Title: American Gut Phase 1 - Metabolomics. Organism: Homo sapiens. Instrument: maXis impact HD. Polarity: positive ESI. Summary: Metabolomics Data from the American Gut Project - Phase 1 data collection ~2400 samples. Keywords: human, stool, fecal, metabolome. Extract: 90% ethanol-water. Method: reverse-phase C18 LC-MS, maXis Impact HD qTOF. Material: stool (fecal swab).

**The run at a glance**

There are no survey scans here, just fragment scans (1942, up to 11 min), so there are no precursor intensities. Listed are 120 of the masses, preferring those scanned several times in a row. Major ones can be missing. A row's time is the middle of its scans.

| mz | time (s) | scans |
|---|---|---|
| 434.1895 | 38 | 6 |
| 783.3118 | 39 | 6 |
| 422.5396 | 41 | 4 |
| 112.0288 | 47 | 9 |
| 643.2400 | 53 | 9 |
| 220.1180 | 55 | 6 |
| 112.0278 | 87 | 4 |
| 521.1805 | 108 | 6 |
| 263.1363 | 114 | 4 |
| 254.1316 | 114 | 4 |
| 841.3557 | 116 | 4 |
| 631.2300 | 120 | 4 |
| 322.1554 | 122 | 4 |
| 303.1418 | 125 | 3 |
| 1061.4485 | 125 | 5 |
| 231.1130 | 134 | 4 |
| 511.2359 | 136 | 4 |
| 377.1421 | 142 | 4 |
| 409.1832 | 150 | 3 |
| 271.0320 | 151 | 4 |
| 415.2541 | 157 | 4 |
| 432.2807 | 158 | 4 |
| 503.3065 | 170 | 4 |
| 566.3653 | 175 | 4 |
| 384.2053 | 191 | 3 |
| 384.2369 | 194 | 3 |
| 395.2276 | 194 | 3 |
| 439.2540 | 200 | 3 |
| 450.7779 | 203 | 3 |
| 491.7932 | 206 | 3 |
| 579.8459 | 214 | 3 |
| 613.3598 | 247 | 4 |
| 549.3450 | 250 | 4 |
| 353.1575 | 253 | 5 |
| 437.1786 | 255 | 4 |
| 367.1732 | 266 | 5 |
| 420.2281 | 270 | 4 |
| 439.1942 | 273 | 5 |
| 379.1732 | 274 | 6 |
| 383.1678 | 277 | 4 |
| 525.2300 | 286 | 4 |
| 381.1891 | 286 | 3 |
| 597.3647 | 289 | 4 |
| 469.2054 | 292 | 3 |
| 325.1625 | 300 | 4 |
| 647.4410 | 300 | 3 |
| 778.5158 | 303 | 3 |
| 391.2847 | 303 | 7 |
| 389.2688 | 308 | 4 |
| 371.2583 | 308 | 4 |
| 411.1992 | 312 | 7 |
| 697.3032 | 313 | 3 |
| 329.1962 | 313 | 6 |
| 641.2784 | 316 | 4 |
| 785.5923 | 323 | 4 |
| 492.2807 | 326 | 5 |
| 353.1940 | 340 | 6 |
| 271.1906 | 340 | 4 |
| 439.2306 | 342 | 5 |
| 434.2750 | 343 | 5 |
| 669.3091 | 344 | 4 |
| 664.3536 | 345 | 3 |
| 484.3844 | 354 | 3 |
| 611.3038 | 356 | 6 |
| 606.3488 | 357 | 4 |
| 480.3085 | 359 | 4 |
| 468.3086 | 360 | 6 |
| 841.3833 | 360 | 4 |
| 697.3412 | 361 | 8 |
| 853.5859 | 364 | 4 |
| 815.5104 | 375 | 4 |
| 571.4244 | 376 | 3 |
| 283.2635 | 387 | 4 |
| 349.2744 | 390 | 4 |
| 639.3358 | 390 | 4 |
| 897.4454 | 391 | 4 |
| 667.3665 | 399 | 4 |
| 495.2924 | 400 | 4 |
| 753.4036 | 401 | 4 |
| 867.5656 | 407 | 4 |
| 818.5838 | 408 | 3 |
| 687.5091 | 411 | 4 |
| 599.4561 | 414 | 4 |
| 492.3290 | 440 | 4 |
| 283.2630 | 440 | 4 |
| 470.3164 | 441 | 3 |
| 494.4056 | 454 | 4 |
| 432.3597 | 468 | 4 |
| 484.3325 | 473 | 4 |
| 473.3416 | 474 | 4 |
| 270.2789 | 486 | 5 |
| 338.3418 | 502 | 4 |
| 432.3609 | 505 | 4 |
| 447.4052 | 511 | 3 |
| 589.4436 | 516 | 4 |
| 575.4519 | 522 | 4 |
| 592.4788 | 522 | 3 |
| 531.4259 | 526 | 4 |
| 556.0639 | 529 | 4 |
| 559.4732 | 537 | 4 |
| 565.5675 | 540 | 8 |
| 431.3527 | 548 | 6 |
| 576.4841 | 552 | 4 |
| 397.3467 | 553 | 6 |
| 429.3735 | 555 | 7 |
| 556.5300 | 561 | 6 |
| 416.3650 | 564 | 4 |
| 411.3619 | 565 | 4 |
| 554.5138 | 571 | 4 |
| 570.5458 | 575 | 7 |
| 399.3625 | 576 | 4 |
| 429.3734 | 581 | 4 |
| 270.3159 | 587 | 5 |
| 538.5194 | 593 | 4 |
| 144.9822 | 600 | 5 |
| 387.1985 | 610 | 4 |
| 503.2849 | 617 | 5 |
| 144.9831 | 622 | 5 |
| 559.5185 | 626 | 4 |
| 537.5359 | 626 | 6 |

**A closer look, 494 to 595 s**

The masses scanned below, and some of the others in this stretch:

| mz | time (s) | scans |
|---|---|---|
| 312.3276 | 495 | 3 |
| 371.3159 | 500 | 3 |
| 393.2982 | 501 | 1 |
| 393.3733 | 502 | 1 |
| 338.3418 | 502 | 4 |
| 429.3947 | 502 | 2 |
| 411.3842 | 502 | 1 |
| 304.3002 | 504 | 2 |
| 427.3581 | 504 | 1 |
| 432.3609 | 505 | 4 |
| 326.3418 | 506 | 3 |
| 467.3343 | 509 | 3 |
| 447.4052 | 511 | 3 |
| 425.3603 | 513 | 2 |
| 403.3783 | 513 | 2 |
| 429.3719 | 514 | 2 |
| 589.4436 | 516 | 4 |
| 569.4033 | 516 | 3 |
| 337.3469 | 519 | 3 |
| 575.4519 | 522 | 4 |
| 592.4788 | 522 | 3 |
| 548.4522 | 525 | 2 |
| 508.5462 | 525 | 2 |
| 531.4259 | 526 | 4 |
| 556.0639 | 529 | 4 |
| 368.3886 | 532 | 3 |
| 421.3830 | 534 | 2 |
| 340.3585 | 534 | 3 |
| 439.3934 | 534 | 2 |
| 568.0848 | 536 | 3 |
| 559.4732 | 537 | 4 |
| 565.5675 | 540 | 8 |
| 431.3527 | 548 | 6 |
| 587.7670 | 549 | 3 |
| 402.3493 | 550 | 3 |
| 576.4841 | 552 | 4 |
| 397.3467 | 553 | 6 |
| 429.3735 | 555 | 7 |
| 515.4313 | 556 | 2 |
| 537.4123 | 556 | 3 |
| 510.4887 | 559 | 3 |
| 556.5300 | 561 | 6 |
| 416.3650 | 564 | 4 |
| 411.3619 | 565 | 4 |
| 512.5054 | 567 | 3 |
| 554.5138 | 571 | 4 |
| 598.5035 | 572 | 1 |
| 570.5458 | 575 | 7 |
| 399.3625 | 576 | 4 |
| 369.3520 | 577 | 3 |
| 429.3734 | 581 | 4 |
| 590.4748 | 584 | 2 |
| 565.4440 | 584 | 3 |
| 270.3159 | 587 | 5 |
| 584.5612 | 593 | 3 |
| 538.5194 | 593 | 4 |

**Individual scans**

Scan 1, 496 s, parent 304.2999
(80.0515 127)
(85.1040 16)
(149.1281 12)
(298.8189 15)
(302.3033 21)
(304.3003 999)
The ion is C21H38N+.

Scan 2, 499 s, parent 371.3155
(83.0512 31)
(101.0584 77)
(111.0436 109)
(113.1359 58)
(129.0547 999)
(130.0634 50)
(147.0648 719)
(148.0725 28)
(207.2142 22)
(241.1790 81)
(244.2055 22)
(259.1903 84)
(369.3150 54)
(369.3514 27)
Tentatively Di(2-ethylhexyl) adipate, CCCCC(CC)COC(=O)CCCCC(=O)OCC(CC)CCCC (C22H42O4, [M+H]+). Class: Fatty Acyls.
Peaks:
  m/z 111.0436 C6H7O2+
  m/z 129.0547 C6H9O3+
  m/z 147.0648 C6H11O4+
  m/z 259.1903 C14H27O4+
Structure candidates for C22H42O4 [M+H]+, most likely first:
  Di(2-ethylhexyl) adipate, CCCCC(CC)COC(=O)CCCCC(=O)OCC(CC)CCCC, p=0.69
  bis(2,2,4-trimethylpentyl) hexanedioate, CC(C)CC(C)(C)COC(=O)CCCCC(=O)OCC(C)(C)CC(C)C, p=0.05
  Dioctyl adipate, CCCCCCCCOC(=O)CCCCC(=O)OCCCCCCCC, p=0.04
  not listed, p=0.22

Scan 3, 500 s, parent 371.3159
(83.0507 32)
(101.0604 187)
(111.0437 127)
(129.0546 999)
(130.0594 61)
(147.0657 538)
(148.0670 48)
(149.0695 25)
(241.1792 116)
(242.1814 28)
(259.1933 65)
Likely Di(2-ethylhexyl) adipate, CCCCC(CC)COC(=O)CCCCC(=O)OCC(CC)CCCC (C22H42O4, [M+H]+). Class: Fatty Acyls.
Peaks:
  m/z 101.0604 C5H9O2+
  m/z 111.0437 C6H7O2+
  m/z 129.0546 C6H9O3+
  m/z 147.0657 C6H11O4+
  m/z 241.1792 C14H25O3+ from *C(=O)CCCCC(=O)OCC(CC)CCCC
Structure candidates for C22H42O4 [M+H]+, most likely first:
  Di(2-ethylhexyl) adipate, CCCCC(CC)COC(=O)CCCCC(=O)OCC(CC)CCCC, p=0.71
  bis(2,2,4-trimethylpentyl) hexanedioate, CC(C)CC(C)(C)COC(=O)CCCCC(=O)OCC(C)(C)CC(C)C, p=0.05
  Dioctyl adipate, CCCCCCCCOC(=O)CCCCC(=O)OCCCCCCCC, p=0.04
  not listed, p=0.20

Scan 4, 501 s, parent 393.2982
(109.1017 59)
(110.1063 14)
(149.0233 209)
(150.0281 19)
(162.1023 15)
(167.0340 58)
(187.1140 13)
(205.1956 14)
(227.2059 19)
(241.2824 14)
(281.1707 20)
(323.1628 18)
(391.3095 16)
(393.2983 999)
Elutes with scan 3, and the two masses fit one molecule, C22H42O4, as [M+H]+ there and [M+Na]+ here. The ion is then C22H42NaO4+.

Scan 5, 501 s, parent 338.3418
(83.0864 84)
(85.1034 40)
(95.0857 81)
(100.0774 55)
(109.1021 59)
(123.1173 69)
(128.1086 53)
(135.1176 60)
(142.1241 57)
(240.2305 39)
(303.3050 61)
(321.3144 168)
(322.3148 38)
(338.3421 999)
The ion is C22H44NO+.

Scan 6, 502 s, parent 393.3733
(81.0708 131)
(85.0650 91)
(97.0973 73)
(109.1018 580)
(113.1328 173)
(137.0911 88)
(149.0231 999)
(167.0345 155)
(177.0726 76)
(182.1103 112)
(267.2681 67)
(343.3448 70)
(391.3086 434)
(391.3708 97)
Tentative composition C26H49O2+. A better scan would help confirm this.

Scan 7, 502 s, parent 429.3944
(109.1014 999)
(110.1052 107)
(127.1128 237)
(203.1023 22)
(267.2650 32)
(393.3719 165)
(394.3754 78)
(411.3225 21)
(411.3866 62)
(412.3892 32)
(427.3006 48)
The ion is C26H53O4+. A better scan would help confirm this.
Peaks:
  m/z 109.1014 C8H13+
  m/z 127.1128 C8H15O+
  m/z 393.3719 C26H49O2+ (loss of 2 H2O)

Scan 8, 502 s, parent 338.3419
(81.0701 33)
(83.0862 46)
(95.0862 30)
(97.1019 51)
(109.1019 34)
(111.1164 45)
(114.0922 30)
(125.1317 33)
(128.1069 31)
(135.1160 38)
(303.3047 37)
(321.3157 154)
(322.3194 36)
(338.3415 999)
Tentatively the lipid FA 22:1 amide (C22H43NO, [M+H]+).
Peaks:
  m/z 81.0701 C6H9+
  m/z 83.0862 C6H11+
  m/z 95.0862 C7H11+
  m/z 97.1019 C7H13+
  m/z 109.1019 C8H13+
  m/z 111.1164 C8H15+
  m/z 114.0922 C6H12NO+
  m/z 125.1317 C9H17+
  m/z 128.1069 C7H14NO+
  m/z 135.1160 C10H15+
  m/z 303.3047 C22H39+ (loss of H2O + NH3)
  m/z 321.3157 C22H41O+ (loss of NH3)
  m/z 338.3415 precursor

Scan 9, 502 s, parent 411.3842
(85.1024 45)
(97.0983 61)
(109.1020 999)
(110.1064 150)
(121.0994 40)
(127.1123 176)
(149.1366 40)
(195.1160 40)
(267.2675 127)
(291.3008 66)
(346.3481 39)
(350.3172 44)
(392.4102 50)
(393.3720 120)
The ion is C26H51O3+. A better scan would help confirm this.
Peaks:
  m/z 109.1020 C8H13+
  m/z 127.1123 C8H15O+
  m/z 393.3720 C26H49O2+ (loss of H2O)

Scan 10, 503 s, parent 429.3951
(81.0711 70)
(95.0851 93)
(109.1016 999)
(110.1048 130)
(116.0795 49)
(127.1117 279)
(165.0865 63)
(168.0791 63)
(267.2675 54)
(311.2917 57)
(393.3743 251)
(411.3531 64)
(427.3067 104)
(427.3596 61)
The ion is C26H53O4+. A better scan would help confirm this.
Peaks:
  m/z 95.0851 C7H11+
  m/z 109.1016 C8H13+
  m/z 127.1117 C8H15O+
  m/z 267.2675 C18H35O+
  m/z 393.3743 C26H49O2+ (loss of 2 H2O)

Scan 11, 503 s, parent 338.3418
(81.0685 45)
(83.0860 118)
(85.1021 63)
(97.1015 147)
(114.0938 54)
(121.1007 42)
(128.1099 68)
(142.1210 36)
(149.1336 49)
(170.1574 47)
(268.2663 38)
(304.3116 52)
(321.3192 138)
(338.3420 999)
Likely the lipid FA 22:1 amide (C22H43NO, [M+H]+).

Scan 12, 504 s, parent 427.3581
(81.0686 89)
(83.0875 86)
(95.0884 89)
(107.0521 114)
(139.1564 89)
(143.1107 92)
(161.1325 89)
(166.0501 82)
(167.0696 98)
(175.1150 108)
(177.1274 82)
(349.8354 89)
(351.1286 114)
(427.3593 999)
Tentative composition C29H47O2+. A better scan would help confirm this.

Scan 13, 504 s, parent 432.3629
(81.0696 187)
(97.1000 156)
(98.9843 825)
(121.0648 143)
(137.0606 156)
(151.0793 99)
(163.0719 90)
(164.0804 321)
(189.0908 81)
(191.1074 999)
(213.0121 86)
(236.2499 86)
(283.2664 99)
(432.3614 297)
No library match. No confident formula. Small ions: 121.0648 C8H9O+, 81.0696 C6H9+.

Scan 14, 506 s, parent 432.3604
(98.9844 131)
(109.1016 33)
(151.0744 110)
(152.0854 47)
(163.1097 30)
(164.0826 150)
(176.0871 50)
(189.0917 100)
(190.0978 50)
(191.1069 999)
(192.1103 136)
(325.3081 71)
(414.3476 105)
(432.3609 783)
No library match. Candidate ion formulas, none certain: C24H51NO3P+ 0.24.

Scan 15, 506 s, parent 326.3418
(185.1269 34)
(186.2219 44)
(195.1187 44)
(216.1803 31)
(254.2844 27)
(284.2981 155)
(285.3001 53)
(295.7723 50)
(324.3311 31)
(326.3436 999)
The ion is C21H44NO+. A better scan would help confirm this.

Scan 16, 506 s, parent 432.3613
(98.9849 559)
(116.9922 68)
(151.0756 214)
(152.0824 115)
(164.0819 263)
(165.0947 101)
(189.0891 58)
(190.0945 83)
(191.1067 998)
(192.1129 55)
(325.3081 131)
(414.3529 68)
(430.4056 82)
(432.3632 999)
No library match. No confident formula. Small ions: 152.0824 C7H10N3O+, 151.0756 C9H11O2+.

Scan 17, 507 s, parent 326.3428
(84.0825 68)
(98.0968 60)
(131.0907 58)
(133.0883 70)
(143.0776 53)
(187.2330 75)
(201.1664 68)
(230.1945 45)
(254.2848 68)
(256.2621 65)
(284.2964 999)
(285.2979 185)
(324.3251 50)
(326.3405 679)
Tentative composition C21H44NO+. A better scan would help confirm this.

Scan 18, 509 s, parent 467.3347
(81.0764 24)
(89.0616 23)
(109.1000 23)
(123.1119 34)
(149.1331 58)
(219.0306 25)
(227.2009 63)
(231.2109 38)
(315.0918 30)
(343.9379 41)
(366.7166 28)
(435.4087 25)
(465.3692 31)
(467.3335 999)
Tentative composition C25H48NaO6+. Another ion of the same compound would help confirm this.

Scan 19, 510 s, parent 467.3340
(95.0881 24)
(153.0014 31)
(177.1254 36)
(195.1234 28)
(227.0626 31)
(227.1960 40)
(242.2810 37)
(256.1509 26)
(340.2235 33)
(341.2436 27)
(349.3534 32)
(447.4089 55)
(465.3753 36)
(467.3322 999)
Tentative composition C25H48NaO6+. Another ion of the same compound would help confirm this.

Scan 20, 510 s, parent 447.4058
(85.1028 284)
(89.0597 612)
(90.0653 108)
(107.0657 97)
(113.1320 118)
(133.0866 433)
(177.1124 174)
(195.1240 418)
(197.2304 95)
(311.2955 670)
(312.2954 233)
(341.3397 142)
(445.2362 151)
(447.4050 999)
Tentative composition C26H55O5+. May be an in-source fragment.

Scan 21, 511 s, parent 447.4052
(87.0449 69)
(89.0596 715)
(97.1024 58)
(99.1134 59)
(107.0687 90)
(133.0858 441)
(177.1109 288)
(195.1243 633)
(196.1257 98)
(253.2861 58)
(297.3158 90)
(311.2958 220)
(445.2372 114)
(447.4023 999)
Tentative composition C26H55O5+. A better scan would help confirm this.

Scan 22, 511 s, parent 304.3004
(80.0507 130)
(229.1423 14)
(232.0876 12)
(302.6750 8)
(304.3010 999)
Tentative composition C21H38N+.

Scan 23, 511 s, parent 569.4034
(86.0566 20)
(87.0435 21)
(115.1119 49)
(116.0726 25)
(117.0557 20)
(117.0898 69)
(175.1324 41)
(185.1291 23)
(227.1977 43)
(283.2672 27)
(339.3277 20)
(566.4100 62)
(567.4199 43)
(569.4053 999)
Tentative composition C30H58NaO8+. A better scan would help confirm this.

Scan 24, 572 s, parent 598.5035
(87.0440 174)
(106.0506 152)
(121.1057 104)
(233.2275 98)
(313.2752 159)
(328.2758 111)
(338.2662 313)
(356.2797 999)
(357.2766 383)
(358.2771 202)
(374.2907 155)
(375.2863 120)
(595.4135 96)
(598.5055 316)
Tentative composition C35H68NO6+.
Peaks:
  m/z 87.0440 C4H7O2+
  m/z 233.2275 C17H29+
  m/z 328.2758 C23H36O+•
  m/z 356.2797 C20H38NO4+
  m/z 374.2907 C20H40NO5+
  m/z 598.5055 precursor

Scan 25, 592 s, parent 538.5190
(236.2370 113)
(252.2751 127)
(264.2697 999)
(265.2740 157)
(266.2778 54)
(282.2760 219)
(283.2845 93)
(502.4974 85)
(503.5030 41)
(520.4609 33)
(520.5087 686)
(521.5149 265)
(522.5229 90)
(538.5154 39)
[M+H]+ of Cer 18:1;O2/16:0, C34H67NO3; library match, given at the level the spectrum supports. Belongs to ceramide.
Peaks:
  m/z 264.2697 C18H34N+
  m/z 502.4974 C34H64NO+ (loss of 2 H2O)
  m/z 520.5087 C34H66NO2+ (loss of H2O)
  m/z 538.5154 precursor

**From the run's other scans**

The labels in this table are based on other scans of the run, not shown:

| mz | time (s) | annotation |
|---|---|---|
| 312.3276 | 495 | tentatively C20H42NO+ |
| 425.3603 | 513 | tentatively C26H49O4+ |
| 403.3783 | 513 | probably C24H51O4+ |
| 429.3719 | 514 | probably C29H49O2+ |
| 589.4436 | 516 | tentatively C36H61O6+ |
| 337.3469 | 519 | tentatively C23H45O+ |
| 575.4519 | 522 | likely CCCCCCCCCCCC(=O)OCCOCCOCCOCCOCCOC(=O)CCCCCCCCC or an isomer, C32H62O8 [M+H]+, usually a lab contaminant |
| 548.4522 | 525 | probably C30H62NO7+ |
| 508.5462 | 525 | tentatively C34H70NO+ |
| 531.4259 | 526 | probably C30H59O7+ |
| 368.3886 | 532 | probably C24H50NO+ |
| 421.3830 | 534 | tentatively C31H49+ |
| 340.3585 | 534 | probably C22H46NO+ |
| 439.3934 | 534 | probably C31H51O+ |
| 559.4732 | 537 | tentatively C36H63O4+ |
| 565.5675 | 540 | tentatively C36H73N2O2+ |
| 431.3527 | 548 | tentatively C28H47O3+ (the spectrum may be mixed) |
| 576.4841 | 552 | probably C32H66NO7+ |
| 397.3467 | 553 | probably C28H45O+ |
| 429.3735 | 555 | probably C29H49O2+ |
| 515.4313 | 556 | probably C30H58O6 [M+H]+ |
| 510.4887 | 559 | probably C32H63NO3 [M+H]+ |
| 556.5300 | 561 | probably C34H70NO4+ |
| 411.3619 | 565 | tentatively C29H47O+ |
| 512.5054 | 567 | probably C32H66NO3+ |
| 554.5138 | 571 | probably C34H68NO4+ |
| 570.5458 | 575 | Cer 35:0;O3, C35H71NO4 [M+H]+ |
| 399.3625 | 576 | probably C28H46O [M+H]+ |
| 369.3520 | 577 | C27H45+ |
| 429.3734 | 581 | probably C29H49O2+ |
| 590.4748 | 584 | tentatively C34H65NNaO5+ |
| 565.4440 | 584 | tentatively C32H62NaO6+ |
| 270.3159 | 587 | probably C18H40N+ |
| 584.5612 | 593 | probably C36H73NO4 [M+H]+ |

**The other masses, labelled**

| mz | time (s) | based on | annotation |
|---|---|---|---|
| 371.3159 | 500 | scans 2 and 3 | likely Di(2-ethylhexyl) adipate, C22H42O4 [M+H]+, usually a lab contaminant |
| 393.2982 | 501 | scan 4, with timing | probably [M+Na]+ of the molecule that gives 371.3159 (likely Di(2-ethylhexyl) adipate), usually a lab contaminant |
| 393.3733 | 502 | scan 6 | tentatively C26H49O2+ |
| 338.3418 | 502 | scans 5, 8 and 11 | likely FA 22:1 amide, C22H43NO [M+H]+, usually a lab contaminant |
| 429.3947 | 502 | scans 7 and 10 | probably C26H53O4+ |
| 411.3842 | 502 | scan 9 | probably C26H51O3+ |
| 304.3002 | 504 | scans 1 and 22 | probably C21H38N+ |
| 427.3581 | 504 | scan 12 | tentatively C29H47O2+ |
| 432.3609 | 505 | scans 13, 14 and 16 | unassigned |
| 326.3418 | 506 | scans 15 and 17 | probably C21H44NO+ |
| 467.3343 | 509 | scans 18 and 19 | tentatively C25H48NaO6+ |
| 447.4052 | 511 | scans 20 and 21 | tentatively C26H55O5+ |
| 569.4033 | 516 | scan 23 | tentatively C30H58NaO8+ |
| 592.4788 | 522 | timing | probably [M+NH4]+ of the molecule that gives 575.4519 (C32H62O8), usually a lab contaminant |
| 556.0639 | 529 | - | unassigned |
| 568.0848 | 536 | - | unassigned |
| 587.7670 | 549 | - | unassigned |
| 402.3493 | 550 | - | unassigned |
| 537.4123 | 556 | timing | probably [M+Na]+ of the molecule that gives 515.4313 (C30H58O6) |
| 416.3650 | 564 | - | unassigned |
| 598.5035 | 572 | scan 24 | tentatively C35H68NO6+ |
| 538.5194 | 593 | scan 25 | putatively Cer 18:1;O2/16:0, C34H67NO3 [M+H]+ |

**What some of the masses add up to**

- At 500 s, 2 masses probably come from one molecule, likely Di(2-ethylhexyl) adipate (C22H42O4), usually a lab contaminant: 371.3159 [M+H]+ and 393.2982 [M+Na]+.
- At 522 s, 2 masses probably come from one molecule, likely CCCCCCCCCCCC(=O)OCCOCCOCCOCCOCCOC(=O)CCCCCCCCC or an isomer (C32H62O8), usually a lab contaminant: 575.4519 [M+H]+ and 592.4788 [M+NH4]+.
- At 556 s, 2 masses probably come from one molecule, C30H58O6: 515.4313 [M+H]+ and 537.4123 [M+Na]+.